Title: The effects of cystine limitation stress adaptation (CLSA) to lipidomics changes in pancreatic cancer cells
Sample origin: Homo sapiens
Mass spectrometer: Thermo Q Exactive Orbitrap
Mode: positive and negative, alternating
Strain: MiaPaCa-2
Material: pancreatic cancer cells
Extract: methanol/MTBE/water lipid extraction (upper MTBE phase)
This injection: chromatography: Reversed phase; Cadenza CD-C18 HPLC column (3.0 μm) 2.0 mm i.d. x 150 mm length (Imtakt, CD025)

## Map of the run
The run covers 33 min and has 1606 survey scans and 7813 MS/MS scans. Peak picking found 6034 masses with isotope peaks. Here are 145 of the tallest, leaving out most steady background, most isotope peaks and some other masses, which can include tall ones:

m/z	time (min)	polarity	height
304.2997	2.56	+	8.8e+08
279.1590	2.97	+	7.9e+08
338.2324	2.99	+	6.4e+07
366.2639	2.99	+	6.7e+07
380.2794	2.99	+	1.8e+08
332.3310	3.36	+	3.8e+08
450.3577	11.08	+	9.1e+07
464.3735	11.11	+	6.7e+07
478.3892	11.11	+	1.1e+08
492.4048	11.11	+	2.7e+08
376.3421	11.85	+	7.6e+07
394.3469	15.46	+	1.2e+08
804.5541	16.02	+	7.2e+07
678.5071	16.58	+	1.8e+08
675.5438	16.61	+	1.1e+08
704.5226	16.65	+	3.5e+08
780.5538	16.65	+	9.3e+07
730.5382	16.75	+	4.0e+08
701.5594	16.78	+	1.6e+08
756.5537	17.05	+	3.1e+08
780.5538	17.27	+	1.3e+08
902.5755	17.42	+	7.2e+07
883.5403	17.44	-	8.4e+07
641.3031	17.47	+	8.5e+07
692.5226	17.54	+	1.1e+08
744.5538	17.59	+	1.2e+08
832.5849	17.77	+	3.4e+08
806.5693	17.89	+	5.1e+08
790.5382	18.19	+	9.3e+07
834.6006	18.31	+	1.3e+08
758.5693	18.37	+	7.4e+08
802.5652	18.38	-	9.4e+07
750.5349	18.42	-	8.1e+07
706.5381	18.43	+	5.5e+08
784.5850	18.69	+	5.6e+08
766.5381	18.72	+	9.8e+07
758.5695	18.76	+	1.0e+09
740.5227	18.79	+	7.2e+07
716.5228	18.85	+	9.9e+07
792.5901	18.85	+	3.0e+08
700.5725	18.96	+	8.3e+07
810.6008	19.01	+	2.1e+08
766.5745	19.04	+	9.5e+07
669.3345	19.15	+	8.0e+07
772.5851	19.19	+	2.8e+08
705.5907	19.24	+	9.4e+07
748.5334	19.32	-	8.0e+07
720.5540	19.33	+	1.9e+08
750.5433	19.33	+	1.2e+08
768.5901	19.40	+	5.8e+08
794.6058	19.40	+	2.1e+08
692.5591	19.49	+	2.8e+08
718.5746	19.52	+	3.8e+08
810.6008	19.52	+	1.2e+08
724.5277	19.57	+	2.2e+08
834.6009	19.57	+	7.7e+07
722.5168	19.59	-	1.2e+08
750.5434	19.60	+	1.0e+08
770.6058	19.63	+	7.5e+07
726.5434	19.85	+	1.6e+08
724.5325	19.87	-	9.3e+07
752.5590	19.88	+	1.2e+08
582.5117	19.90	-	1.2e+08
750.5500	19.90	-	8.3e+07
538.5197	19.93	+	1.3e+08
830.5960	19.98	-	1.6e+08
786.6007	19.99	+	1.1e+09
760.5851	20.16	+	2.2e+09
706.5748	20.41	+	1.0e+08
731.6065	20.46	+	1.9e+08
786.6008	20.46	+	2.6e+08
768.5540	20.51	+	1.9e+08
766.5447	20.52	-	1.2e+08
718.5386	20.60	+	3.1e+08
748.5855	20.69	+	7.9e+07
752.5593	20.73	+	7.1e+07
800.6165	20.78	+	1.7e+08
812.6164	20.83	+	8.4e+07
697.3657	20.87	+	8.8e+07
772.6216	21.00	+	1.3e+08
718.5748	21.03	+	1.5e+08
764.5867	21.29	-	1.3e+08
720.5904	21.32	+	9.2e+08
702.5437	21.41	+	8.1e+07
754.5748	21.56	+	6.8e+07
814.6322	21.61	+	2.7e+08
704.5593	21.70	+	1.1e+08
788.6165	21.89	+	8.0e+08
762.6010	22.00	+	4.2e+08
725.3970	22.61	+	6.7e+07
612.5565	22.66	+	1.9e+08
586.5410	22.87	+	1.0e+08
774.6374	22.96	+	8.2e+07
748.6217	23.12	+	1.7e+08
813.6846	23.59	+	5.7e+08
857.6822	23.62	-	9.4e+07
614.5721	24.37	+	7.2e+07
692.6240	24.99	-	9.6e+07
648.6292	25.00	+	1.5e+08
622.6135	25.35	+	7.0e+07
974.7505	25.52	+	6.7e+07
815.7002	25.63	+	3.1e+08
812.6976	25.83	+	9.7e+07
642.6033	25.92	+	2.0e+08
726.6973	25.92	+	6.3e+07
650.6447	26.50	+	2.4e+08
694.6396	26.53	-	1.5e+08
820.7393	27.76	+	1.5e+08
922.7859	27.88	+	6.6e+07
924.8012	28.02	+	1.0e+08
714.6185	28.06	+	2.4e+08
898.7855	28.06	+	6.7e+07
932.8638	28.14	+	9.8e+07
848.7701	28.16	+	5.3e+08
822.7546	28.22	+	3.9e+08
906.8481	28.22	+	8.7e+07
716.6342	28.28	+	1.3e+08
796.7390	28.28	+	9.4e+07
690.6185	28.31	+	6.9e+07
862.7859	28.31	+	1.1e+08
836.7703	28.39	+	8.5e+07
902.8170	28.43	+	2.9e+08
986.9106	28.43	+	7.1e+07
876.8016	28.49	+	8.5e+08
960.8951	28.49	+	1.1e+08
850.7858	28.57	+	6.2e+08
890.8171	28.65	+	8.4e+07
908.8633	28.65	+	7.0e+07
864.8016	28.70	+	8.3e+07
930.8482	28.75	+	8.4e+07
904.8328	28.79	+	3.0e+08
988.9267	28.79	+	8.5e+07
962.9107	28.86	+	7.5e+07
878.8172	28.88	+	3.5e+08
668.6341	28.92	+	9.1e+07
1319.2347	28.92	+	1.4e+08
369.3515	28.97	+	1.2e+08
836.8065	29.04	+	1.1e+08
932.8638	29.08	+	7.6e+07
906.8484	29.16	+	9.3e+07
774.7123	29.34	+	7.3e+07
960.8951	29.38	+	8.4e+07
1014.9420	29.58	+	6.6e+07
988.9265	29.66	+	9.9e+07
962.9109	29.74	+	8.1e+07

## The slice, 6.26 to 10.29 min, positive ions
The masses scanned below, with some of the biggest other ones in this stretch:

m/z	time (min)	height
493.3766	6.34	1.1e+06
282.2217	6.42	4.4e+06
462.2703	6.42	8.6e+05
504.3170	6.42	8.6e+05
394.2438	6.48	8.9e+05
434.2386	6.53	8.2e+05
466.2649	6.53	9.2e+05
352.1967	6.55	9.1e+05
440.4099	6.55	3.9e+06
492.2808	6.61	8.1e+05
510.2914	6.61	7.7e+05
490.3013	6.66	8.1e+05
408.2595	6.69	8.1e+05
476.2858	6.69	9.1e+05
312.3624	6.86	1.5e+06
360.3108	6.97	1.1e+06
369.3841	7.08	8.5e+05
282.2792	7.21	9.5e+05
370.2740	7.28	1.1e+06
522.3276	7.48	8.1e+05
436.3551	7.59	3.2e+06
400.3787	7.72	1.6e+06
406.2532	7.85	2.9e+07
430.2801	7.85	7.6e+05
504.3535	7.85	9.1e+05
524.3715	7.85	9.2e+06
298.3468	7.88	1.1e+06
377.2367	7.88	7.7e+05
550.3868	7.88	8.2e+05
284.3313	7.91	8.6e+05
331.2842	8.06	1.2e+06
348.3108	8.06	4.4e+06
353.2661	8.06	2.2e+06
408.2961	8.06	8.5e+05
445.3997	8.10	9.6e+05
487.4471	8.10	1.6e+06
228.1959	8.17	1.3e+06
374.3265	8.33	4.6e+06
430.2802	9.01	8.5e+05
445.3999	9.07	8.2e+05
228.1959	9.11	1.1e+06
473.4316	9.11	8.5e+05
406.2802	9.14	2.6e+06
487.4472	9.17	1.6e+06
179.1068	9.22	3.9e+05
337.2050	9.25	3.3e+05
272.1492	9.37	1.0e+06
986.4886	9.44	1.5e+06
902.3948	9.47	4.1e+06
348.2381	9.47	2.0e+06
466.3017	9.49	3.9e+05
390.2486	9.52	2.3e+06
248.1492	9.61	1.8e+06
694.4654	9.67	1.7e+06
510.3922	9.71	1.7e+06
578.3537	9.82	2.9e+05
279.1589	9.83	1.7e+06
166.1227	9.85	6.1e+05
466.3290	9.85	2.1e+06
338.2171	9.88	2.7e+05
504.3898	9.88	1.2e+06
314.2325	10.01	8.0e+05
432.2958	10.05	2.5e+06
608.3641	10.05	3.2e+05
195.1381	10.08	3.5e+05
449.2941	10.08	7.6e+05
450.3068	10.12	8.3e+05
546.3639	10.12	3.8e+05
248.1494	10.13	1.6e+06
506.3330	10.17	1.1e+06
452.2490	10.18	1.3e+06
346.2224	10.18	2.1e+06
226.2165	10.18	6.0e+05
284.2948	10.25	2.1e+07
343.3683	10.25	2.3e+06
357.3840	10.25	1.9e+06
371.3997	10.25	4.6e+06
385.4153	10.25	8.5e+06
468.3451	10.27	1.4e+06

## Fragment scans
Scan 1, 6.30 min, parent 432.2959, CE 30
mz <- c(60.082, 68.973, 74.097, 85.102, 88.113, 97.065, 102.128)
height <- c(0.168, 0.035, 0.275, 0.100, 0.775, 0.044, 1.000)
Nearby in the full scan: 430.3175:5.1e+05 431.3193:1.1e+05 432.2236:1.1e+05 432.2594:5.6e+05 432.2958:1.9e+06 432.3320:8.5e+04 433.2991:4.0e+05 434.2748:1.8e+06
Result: Best ion formula, uncertain: C22H42NO7+. (p = 0.50).
Fragment ions: 85.102 = C6H13+; 97.065 = C6H9O+

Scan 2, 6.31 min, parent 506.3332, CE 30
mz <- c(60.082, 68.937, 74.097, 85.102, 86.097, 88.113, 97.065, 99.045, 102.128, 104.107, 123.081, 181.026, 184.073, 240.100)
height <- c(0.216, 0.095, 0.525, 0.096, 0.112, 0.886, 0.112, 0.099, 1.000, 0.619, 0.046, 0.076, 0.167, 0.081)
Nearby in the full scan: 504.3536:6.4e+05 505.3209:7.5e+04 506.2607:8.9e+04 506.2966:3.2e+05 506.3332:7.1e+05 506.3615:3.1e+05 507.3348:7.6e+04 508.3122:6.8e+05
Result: Best ion formula, uncertain: C25H48NO9+. The call may need more than this one scan. (p = 0.74) The spectrum may be mixed.
Fragment ions: 85.102 = C6H13+; 97.065 = C6H9O+; 99.045 = C5H7O2+; 123.081 = C8H11O+

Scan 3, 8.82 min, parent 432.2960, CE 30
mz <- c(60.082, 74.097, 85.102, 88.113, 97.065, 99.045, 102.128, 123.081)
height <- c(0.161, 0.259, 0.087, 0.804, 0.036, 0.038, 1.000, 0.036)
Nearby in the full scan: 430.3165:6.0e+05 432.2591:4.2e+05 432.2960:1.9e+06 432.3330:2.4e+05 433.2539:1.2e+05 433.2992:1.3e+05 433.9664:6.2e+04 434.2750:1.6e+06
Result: Best ion formula, uncertain: C22H42NO7+. (p = 0.50).
Fragment ions: 85.102 = C6H13+

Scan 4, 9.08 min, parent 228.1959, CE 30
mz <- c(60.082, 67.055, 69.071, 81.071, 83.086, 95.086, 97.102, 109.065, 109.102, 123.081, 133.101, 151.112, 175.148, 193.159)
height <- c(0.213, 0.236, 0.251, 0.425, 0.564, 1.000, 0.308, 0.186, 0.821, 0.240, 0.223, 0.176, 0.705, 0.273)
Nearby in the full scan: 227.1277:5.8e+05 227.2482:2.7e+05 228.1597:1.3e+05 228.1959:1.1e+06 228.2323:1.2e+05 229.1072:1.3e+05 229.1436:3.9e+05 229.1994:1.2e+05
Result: Ion formula C13H26NO2+; adduct and structure open. (p = 1.00). Likely class: Fatty Acyls.
Fragment ions: 60.082 = C3H10N+ (C10H16O2 lost); 67.055 = C5H7+ (C8H19NO2 lost); 69.071 = C5H9+ (C8H17NO2 lost); 81.071 = C6H9+ (C7H17NO2 lost); 83.086 = C6H11+ (C7H15NO2 lost); 95.086 = C7H11+ (C6H15NO2 lost); 97.102 = C7H13+ (C6H13NO2 lost); 109.065 = C7H9O+; 109.102 = C8H13+ (C5H13NO2 lost); 123.081 = C8H11O+; 133.101 = C10H13+; 151.112 = C10H15O+; 175.148 = C13H19+ (2 H2O + NH3 lost); 193.159 = C13H21O+ (H2O + NH3 lost)

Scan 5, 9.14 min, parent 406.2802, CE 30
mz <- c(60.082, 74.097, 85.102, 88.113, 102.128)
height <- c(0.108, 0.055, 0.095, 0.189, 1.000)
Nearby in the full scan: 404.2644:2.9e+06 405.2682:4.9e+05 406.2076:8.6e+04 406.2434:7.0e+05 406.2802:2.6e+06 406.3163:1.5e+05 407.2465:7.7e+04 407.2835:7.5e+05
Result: Best ion formula, uncertain: C20H40NO7+. This ion alone may not settle the call. (p = 0.60).
Fragment ions: 60.082 = C3H10N+; 74.097 = C4H12N+; 85.102 = C6H13+; 88.113 = C5H14N+; 102.128 = C6H16N+

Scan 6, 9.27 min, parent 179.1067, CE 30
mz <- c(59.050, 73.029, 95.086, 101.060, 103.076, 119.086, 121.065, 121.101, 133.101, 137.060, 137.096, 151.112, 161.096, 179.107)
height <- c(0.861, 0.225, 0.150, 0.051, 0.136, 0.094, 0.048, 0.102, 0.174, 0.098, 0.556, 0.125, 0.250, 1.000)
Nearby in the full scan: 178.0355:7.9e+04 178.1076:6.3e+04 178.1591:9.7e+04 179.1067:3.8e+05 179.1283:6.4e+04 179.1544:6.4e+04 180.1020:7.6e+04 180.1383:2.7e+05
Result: Ion C11H15O2+, likely [M+H]+ of C11H14O2; structure open. (p = 0.81).
Fragment ions: 59.050 = C3H7O+ (C8H8O lost); 73.029 = C3H5O2+ (C8H10 lost); 95.086 = C7H11+ (C4H4O2 lost); 101.060 = C5H9O2+ (C6H6 lost); 103.076 = C5H11O2+ (C6H4 lost); 119.086 = C9H11+ (C2H4O2 lost); 121.065 = C8H9O+ (C3H6O lost); 121.101 = C9H13+ (C2H2O2 lost); 133.101 = C10H13+ (CH2O2 lost); 137.060 = C8H9O2+ (C3H6 lost); 137.096 = C9H13O+ (C2H2O lost); 151.112 = C10H15O+ (CO lost); 161.096 = C11H13O+ (H2O lost); 179.107 = C11H15O2+ precursor

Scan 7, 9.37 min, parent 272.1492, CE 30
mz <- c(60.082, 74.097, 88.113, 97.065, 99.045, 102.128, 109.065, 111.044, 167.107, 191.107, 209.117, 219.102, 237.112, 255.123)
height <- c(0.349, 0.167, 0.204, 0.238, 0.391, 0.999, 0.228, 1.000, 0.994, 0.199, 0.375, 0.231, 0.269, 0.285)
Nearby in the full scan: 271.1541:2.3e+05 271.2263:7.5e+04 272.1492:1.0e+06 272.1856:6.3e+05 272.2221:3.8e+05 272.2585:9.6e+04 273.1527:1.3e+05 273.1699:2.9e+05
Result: Ion formula C13H22NO5+; adduct and structure open. (p = 0.99).
Fragment ions: 97.065 = C6H9O+ (C7H13NO4 lost); 99.045 = C5H7O2+ (C8H15NO3 lost); 109.065 = C7H9O+ (C6H13NO4 lost); 111.044 = C6H7O2+ (C7H15NO3 lost); 167.107 = C10H15O2+ (C3H7NO3 lost); 191.107 = C12H15O2+; 209.117 = C12H17O3+ (CH5NO2 lost); 219.102 = C13H15O3+ (2 H2O + NH3 lost); 237.112 = C13H17O4+ (H2O + NH3 lost); 255.123 = C13H19O5+ (NH3 lost)

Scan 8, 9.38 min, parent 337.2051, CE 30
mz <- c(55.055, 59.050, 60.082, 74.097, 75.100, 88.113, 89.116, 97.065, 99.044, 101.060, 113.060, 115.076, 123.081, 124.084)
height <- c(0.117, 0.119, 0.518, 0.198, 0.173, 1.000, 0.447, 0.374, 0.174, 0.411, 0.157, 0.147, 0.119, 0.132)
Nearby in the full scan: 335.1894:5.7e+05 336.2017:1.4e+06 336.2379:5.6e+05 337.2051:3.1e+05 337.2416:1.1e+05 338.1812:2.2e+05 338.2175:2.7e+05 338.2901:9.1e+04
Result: Low-mass fragments fit 123.081 C8H11O+, 115.076 C6H11O2+, 113.060 C6H9O2+, 101.060 C5H9O2+, 99.044 C5H7O2+, 97.065 C6H9O+, 88.113 C5H14N+, 74.097 C4H12N+. No formula scored well. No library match.

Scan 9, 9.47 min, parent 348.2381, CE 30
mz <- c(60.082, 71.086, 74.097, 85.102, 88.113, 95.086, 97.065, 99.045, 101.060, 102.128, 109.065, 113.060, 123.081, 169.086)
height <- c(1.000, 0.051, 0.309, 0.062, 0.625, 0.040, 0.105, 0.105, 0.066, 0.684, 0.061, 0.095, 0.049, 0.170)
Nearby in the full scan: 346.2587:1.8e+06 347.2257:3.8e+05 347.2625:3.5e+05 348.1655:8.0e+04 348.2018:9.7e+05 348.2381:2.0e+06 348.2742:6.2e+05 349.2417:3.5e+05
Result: Best ion formula, uncertain: C17H34NO6+. (p = 0.85).
Fragment ions: 71.086 = C5H11+; 85.102 = C6H13+; 95.086 = C7H11+; 97.065 = C6H9O+; 99.045 = C5H7O2+; 101.060 = C5H9O2+; 109.065 = C7H9O+; 113.060 = C6H9O2+; 123.081 = C8H11O+; 169.086 = C9H13O3+

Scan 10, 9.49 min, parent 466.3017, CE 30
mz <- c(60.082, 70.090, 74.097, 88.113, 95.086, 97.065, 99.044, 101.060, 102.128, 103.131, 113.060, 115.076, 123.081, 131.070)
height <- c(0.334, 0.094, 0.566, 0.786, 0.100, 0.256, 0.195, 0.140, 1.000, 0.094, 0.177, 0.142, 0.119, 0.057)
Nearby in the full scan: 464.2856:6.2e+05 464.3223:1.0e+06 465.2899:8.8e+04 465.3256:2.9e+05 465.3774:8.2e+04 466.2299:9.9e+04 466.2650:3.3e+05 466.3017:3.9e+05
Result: Ranked ion formulas (unconfirmed): C22H44NO9+ 0.72. If C22H44NO9+: assigned ions: 131.070 C6H11O3+, 123.081 C8H11O+, 115.076 C6H11O2+, 113.060 C6H9O2+, 101.060 C5H9O2+, 99.044 C5H7O2+, 97.065 C6H9O+, 95.086 C7H11+. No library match. The spectrum may be mixed.

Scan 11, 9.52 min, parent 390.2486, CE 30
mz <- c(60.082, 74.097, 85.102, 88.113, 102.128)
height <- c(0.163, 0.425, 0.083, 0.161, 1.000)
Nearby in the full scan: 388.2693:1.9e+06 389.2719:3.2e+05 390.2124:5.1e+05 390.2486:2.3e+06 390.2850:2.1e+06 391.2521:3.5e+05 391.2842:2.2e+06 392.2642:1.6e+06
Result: Best ion formula, uncertain: C19H36NO7+. (p = 0.70) The spectrum may be mixed.
Fragment ions: 85.102 = C6H13+

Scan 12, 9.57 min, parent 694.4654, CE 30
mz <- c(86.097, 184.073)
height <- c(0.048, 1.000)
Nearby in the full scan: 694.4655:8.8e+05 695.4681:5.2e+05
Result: Lipid PC 27:1;O2 (C35H69NO10P, [M]+); chains and positions are not fixed. (p = 0.91).
Fragment ions: 86.097 = C5H12N+; 184.073 = C5H15NO4P+

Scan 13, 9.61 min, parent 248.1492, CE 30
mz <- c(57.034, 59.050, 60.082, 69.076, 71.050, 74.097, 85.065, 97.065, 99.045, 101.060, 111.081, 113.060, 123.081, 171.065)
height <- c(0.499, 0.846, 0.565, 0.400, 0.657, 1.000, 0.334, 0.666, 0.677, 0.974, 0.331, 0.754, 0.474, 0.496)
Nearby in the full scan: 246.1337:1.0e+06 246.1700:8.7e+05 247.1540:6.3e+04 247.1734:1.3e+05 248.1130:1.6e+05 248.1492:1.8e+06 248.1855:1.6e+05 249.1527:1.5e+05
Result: Best ion formula, uncertain: C11H22NO5+. (p = 0.87).
Fragment ions: 57.034 = C3H5O+ (C8H17NO4 lost); 59.050 = C3H7O+ (C8H15NO4 lost); 71.050 = C4H7O+ (C7H15NO4 lost); 85.065 = C5H9O+ (C6H13NO4 lost); 97.065 = C6H9O+ (C5H13NO4 lost); 99.045 = C5H7O2+ (C6H15NO3 lost); 101.060 = C5H9O2+ (C6H13NO3 lost); 111.081 = C7H11O+ (C4H11NO4 lost); 113.060 = C6H9O2+ (C5H13NO3 lost); 123.081 = C8H11O+; 171.065 = C8H11O4+

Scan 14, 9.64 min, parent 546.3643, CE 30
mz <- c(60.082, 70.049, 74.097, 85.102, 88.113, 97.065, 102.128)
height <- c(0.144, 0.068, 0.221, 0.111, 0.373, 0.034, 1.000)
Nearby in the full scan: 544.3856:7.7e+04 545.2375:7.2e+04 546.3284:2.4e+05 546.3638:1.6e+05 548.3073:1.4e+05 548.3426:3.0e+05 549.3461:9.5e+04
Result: Ranked ion formulas (unconfirmed): C28H52NO9+ 0.74. If C28H52NO9+: peaks explained: 102.128 C6H16N+, 88.113 C5H14N+, 85.102 C6H13+, 74.097 C4H12N+, 60.082 C3H10N+. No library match. The spectrum may be mixed.

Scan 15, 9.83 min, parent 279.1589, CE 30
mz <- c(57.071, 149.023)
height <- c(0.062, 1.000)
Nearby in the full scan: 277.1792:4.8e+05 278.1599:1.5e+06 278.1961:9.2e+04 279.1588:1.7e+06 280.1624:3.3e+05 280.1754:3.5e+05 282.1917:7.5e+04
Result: Ion C16H23O4+, likely [M+H]+ of C16H22O4; structure open. (p = 0.98). Likely class: Benzene and substituted derivatives.
Fragment ions: 57.071 = C4H9+; 149.023 = C8H5O3+ (C8H18O lost)

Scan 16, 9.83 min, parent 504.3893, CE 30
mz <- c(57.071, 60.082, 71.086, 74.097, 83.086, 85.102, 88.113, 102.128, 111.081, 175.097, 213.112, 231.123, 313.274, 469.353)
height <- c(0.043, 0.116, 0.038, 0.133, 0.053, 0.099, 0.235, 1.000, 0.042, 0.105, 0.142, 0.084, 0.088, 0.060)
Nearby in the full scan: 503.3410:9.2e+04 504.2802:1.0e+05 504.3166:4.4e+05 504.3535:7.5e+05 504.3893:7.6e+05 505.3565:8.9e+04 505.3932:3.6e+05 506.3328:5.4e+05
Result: Ranked ion formulas (unconfirmed): C27H54NO7+ 0.83. If C27H54NO7+: fragment formulas: 469.353 C27H49O6+, 313.274 C19H37O3+, 231.123 C11H19O5+, 213.112 C11H17O4+, 175.097 C8H15O4+, 111.081 C7H11O+, 85.102 C6H13+, 83.086 C6H11+, 57.071 C4H9+. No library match. The spectrum may be mixed.

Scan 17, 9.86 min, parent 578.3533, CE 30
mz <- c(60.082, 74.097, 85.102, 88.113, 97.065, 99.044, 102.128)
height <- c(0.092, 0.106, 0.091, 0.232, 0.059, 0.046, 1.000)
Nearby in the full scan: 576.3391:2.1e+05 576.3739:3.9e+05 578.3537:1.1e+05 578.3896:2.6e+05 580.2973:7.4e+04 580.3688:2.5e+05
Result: Ranked ion formulas (unconfirmed): C28H52NO11+ 0.74. If C28H52NO11+: peaks explained: 99.044 C5H7O2+, 97.065 C6H9O+, 85.102 C6H13+. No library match. The spectrum may be mixed.

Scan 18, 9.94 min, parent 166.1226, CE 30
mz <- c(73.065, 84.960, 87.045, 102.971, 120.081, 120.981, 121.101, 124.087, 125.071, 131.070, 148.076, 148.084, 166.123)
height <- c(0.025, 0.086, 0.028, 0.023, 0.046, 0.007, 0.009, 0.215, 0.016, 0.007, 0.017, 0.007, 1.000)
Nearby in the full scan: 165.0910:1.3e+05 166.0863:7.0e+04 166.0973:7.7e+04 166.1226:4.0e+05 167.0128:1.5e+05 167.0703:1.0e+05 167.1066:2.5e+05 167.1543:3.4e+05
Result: Best ion formula, uncertain: C10H16NO+. The call may need more than this one scan.

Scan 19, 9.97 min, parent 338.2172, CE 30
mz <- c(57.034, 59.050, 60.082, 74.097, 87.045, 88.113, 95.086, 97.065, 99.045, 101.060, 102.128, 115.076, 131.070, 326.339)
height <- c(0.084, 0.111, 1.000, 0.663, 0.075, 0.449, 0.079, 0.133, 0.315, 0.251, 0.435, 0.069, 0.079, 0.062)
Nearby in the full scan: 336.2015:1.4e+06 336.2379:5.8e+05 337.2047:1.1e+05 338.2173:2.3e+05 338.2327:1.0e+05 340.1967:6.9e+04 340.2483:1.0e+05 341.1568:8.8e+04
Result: Low-mass fragments fit 131.070 C6H11O3+, 115.076 C6H11O2+, 102.128 C6H16N+, 101.060 C5H9O2+, 99.045 C5H7O2+, 97.065 C6H9O+, 95.086 C7H11+, 88.113 C5H14N+, 87.045 C4H7O2+, 74.097 C4H12N+. No formula scored well. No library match.

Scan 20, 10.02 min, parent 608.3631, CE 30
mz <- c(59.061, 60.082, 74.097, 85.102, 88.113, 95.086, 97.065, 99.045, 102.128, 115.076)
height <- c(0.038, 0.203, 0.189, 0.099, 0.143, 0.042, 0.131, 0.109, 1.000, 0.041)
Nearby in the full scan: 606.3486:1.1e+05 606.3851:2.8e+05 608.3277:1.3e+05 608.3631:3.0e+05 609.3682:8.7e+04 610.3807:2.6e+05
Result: Low-mass fragments fit 102.128 C6H16N+, 99.045 C5H7O2+, 97.065 C6H9O+, 88.113 C5H14N+, 85.102 C6H13+, 74.097 C4H12N+. Ranked ion formulas (unconfirmed): C29H54NO12+ 0.27. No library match.

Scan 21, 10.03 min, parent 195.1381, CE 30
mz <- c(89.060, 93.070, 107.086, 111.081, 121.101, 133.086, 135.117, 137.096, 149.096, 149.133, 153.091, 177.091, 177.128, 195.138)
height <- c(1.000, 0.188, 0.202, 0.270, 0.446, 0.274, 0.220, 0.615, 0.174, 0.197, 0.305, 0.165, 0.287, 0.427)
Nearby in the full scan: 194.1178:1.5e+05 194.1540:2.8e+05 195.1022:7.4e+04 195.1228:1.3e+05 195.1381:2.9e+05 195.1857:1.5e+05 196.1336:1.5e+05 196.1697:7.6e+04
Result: Ion C12H19O2+, likely [M+H]+ of C12H18O2; structure open. (p = 0.85) The spectrum may be mixed.
Fragment ions: 93.070 = C7H9+ (C5H10O2 lost); 107.086 = C8H11+ (C4H8O2 lost); 111.081 = C7H11O+ (C5H8O lost); 121.101 = C9H13+ (C3H6O2 lost); 135.117 = C10H15+ (C2H4O2 lost); 137.096 = C9H13O+ (C3H6O lost); 149.096 = C10H13O+ (C2H6O lost); 149.133 = C11H17+ (CH2O2 lost); 153.091 = C9H13O2+ (C3H6 lost); 177.128 = C12H17O+ (H2O lost); 195.138 = C12H19O2+ precursor

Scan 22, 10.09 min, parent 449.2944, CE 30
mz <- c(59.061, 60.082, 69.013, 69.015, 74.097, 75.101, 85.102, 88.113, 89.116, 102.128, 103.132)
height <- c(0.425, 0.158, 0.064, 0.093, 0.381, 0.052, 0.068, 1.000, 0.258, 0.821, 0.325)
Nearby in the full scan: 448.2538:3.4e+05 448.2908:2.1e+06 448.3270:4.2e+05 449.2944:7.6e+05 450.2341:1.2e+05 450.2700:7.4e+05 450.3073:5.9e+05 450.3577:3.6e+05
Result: Low-mass fragments fit 102.128 C6H16N+, 88.113 C5H14N+, 85.102 C6H13+, 74.097 C4H12N+. No formula scored well. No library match.

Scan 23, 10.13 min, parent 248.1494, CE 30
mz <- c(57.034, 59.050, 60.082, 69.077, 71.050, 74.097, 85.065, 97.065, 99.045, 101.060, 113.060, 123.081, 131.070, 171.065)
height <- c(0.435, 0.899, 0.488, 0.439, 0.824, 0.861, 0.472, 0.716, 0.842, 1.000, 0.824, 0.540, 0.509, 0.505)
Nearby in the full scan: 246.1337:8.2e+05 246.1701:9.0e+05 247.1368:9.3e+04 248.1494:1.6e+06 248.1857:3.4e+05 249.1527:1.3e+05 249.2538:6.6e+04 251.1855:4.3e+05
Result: Best ion formula, uncertain: C11H22NO5+. (p = 0.87).
Fragment ions: 57.034 = C3H5O+ (C8H17NO4 lost); 59.050 = C3H7O+ (C8H15NO4 lost); 71.050 = C4H7O+ (C7H15NO4 lost); 85.065 = C5H9O+ (C6H13NO4 lost); 97.065 = C6H9O+ (C5H13NO4 lost); 99.045 = C5H7O2+ (C6H15NO3 lost); 101.060 = C5H9O2+ (C6H13NO3 lost); 113.060 = C6H9O2+ (C5H13NO3 lost); 123.081 = C8H11O+; 131.070 = C6H11O3+ (C5H11NO2 lost); 171.065 = C8H11O4+

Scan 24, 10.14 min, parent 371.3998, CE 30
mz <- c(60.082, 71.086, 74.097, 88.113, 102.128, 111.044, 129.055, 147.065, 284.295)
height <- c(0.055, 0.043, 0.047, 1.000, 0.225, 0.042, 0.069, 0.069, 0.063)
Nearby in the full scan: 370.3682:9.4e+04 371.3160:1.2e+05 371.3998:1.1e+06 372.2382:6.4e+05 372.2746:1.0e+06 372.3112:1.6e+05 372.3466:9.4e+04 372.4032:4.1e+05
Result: Ranked ion formulas (unconfirmed): C23H51N2O+ 0.67. If C23H51N2O+: assigned product ions: 284.295 C18H38NO+, 102.128 C6H16N+, 88.113 C5H14N+, 74.097 C4H12N+, 71.086 C5H11+, 60.082 C3H10N+. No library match.

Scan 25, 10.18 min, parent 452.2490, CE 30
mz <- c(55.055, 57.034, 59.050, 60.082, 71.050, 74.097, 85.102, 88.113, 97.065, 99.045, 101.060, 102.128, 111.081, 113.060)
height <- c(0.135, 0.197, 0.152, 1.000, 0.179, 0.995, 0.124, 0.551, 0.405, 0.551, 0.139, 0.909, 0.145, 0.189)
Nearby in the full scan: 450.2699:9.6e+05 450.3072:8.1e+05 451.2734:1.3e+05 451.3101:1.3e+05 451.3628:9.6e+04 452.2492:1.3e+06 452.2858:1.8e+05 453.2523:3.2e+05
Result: Low-mass fragments fit 113.060 C6H9O2+, 111.081 C7H11O+, 102.128 C6H16N+, 101.060 C5H9O2+, 99.045 C5H7O2+, 97.065 C6H9O+, 88.113 C5H14N+, 85.102 C6H13+, 74.097 C4H12N+. No formula scored well. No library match.

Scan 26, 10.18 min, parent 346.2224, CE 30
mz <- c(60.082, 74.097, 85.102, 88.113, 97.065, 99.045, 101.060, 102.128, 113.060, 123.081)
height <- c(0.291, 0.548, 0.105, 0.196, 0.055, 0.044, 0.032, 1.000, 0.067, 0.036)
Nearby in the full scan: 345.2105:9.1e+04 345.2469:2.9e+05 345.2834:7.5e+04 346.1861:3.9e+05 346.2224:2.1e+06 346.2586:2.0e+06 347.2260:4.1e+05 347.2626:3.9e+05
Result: Best ion formula, uncertain: C17H32NO6+. (p = 0.89) The spectrum may be mixed.
Fragment ions: 85.102 = C6H13+; 97.065 = C6H9O+; 99.045 = C5H7O2+; 113.060 = C6H9O2+

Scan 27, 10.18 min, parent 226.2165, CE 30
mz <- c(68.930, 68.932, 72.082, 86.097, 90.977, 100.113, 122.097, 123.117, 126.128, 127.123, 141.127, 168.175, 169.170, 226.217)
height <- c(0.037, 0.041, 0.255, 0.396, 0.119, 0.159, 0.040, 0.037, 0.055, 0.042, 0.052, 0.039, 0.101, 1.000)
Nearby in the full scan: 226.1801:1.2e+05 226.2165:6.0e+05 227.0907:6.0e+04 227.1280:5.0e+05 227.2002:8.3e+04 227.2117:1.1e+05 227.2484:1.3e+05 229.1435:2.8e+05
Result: Ion C14H28NO+, likely [M+H]+ of C14H27NO; structure open. (p = 0.73).
Fragment ions: 72.082 = C4H10N+ (C10H18O lost); 86.097 = C5H12N+ (C9H16O lost); 100.113 = C6H14N+ (C8H14O lost); 122.097 = C8H12N+; 123.117 = C9H15+ (C5H13NO lost); 126.128 = C8H16N+ (C6H12O lost); 141.127 = C9H17O+ (C5H11N lost); 168.175 = C11H22N+ (C3H6O lost); 226.217 = C14H28NO+ precursor

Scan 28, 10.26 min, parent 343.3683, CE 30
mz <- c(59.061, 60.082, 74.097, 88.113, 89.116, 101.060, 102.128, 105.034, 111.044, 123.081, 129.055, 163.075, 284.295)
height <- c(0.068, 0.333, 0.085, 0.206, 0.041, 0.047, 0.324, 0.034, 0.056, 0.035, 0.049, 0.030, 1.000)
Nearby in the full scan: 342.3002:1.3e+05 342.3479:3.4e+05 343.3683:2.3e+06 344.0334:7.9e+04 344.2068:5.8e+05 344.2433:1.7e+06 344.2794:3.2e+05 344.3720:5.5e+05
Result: Precursor loses C3H9N to 284.295. Low-mass fragments fit 111.044 C6H7O2+, 102.128 C6H16N+, 88.113 C5H14N+, 74.097 C4H12N+. No formula scored well. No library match.

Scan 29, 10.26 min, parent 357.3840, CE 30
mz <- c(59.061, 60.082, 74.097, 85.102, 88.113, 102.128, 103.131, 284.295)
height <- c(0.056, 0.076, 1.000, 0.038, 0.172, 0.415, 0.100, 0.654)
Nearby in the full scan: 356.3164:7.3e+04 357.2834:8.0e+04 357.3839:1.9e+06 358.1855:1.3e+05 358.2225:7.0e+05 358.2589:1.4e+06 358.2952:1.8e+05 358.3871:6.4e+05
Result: Ranked ion formulas (unconfirmed): C22H49N2O+ 0.77. Top candidate: [M+H]+ of C22H48N2O. If C22H49N2O+: peaks explained: 284.295 C18H38NO+, 102.128 C6H16N+, 88.113 C5H14N+, 74.097 C4H12N+, 60.082 C3H10N+, 59.061 C2H7N2+. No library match.

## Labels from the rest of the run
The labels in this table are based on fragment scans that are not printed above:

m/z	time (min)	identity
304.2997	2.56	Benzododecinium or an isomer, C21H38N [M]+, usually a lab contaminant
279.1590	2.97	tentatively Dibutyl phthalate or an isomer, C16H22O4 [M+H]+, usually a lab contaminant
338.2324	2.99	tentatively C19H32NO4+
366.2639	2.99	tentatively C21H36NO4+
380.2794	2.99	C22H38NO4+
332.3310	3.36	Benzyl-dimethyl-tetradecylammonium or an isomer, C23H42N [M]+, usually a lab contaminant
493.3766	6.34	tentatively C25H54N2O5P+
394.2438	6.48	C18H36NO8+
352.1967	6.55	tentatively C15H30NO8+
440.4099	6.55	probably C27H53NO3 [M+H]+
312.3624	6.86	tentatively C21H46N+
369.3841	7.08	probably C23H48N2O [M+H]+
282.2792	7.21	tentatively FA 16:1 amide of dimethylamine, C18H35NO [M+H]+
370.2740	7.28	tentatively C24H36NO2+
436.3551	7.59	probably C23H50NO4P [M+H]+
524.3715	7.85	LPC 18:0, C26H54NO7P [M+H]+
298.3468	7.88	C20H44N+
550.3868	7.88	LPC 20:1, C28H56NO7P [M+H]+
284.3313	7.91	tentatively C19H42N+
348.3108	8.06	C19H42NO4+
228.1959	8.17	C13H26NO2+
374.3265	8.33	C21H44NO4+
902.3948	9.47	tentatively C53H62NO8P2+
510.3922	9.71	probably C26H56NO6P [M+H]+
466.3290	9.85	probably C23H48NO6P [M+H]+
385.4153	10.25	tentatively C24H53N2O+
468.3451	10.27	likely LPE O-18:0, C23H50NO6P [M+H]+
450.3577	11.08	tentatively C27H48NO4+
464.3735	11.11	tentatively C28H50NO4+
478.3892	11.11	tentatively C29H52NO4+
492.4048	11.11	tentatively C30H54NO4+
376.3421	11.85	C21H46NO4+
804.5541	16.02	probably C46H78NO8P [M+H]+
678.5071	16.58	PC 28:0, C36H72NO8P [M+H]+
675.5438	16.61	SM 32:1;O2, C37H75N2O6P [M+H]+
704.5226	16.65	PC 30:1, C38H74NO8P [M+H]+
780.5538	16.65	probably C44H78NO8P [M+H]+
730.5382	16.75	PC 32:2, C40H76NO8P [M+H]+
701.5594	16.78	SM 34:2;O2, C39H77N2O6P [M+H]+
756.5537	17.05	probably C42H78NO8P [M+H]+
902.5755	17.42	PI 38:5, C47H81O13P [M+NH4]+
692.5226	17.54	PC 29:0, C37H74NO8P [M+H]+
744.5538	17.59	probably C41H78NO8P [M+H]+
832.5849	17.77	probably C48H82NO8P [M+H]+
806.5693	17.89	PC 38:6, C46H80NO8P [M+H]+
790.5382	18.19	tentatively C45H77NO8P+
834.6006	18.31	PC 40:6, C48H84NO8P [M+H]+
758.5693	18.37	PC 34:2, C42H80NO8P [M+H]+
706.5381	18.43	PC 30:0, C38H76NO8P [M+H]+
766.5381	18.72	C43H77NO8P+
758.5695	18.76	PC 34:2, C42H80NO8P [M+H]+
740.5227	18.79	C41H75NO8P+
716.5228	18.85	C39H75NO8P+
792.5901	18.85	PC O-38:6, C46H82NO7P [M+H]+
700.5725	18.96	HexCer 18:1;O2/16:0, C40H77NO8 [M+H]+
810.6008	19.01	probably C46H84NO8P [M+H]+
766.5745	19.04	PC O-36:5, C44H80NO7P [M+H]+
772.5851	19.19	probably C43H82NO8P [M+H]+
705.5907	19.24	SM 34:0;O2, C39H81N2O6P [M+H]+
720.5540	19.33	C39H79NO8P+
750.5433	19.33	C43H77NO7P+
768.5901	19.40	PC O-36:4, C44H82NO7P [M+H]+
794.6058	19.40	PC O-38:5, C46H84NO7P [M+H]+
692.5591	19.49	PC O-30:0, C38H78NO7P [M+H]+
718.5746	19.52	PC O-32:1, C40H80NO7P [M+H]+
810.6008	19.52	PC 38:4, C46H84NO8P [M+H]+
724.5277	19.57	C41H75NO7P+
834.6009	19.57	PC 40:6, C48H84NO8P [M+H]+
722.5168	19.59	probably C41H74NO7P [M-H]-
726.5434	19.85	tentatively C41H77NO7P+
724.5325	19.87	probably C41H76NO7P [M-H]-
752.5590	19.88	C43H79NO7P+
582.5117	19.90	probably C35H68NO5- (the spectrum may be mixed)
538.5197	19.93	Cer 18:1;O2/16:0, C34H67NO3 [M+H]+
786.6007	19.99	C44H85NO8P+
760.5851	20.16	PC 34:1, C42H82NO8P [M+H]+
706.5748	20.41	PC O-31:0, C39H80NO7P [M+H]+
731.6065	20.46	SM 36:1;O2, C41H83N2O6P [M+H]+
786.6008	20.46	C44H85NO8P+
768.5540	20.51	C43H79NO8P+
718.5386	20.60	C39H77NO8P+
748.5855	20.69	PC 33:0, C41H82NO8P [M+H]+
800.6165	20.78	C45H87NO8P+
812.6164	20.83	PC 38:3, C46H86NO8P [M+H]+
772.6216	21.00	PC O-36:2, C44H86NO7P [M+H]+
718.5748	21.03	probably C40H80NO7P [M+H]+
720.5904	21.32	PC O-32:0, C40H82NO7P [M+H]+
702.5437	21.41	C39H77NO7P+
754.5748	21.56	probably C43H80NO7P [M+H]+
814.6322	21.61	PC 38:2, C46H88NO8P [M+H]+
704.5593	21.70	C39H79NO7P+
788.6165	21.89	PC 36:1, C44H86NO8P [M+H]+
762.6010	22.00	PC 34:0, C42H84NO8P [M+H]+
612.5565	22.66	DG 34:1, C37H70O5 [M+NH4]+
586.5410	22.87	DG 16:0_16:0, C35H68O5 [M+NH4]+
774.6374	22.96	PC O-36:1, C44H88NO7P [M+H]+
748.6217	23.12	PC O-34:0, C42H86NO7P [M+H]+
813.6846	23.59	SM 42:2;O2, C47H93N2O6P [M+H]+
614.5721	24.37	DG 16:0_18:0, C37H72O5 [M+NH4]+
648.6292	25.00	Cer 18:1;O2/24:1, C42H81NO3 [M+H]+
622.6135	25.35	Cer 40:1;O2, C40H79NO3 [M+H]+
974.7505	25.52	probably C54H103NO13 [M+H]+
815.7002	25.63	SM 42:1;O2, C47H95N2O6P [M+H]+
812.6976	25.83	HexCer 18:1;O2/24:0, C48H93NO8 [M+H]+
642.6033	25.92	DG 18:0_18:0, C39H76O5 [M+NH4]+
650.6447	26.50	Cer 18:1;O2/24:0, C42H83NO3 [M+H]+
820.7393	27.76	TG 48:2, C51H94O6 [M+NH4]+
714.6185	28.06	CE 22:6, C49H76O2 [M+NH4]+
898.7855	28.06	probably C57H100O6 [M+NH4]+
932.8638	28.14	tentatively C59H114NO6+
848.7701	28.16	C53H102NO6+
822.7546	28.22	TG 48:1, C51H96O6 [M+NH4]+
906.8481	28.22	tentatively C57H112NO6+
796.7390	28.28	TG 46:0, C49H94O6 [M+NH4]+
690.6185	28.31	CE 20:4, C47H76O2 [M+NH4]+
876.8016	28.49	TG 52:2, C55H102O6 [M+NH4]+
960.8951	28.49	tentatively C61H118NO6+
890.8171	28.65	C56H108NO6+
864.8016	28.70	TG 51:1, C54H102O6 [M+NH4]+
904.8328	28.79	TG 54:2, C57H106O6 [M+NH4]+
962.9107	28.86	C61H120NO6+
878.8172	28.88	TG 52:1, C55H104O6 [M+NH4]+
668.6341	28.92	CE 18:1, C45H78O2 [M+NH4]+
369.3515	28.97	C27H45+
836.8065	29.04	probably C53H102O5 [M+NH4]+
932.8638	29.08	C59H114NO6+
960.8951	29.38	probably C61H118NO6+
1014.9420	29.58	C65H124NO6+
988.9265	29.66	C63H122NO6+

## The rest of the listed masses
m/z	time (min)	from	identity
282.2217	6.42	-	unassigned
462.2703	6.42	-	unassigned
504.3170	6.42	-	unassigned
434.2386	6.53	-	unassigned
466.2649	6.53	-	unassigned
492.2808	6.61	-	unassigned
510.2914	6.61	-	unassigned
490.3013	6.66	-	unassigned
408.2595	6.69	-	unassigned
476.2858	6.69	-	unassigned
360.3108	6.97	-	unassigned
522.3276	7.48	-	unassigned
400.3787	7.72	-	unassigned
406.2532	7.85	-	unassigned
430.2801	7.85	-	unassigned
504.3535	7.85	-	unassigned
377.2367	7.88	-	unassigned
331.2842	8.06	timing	probably [M+H]+ of the molecule that gives 348.3108 (C19H38O4)
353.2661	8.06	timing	probably [M+Na]+ of the molecule that gives 348.3108 (C19H38O4)
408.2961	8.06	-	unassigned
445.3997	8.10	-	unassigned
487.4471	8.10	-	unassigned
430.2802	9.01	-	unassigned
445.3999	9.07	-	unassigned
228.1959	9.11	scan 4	C13H26NO2+
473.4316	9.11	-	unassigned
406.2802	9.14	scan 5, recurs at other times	tentatively C20H40NO7+ (perhaps background, or a peak's tail)
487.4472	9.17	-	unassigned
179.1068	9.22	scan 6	probably C11H14O2 [M+H]+
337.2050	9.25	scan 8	unassigned
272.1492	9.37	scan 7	C13H22NO5+
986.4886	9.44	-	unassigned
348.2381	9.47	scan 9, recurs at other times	tentatively C17H34NO6+ (perhaps background, or a peak's tail)
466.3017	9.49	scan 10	unassigned
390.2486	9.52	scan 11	tentatively C19H36NO7+ (the spectrum may be mixed)
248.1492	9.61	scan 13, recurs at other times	tentatively C11H22NO5+ (perhaps background, or a peak's tail)
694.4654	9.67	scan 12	PC 27:1;O2, C35H69NO10P [M]+
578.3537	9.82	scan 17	unassigned
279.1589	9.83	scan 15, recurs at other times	probably C16H22O4 [M+H]+ (perhaps background, or a peak's tail)
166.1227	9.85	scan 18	tentatively C10H16NO+
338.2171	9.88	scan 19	unassigned
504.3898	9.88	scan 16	unassigned
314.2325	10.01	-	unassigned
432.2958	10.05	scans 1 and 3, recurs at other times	tentatively C22H42NO7+ (perhaps background, or a peak's tail)
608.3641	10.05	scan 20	unassigned
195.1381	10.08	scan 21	probably C12H18O2 [M+H]+ (the spectrum may be mixed)
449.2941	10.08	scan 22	unassigned
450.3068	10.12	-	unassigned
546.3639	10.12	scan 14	unassigned
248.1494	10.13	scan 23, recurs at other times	tentatively C11H22NO5+ (perhaps background, or a peak's tail)
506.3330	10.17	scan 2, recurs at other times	tentatively C25H48NO9+ (the spectrum may be mixed) (perhaps background, or a peak's tail)
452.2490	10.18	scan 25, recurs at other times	unassigned (perhaps background, or a peak's tail)
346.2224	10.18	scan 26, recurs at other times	tentatively C17H32NO6+ (the spectrum may be mixed) (perhaps background, or a peak's tail)
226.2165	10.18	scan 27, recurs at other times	probably C14H27NO [M+H]+ (perhaps background, or a peak's tail)
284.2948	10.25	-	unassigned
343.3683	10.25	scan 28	unassigned
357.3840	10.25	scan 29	unassigned
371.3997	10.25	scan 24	unassigned
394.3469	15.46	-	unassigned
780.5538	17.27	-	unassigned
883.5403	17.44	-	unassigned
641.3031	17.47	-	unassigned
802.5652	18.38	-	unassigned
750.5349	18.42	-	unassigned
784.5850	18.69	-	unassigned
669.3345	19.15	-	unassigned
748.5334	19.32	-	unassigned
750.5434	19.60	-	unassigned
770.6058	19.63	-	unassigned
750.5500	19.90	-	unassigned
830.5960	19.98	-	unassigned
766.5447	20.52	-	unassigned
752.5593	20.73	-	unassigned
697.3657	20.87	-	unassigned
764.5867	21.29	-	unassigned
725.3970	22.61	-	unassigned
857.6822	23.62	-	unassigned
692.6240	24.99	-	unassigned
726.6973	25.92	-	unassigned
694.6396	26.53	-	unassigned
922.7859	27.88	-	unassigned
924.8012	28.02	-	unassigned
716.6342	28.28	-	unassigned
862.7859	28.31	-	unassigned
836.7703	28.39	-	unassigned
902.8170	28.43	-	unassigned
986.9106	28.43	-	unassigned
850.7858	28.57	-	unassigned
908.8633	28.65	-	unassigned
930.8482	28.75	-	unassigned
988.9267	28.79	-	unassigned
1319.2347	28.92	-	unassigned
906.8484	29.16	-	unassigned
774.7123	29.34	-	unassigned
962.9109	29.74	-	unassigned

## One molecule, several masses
- At 8.06 min, 3 masses probably come from one molecule, C19H38O4: 348.3108 [M+NH4]+, 331.2842 [M+H]+ and 353.2661 [M+Na]+.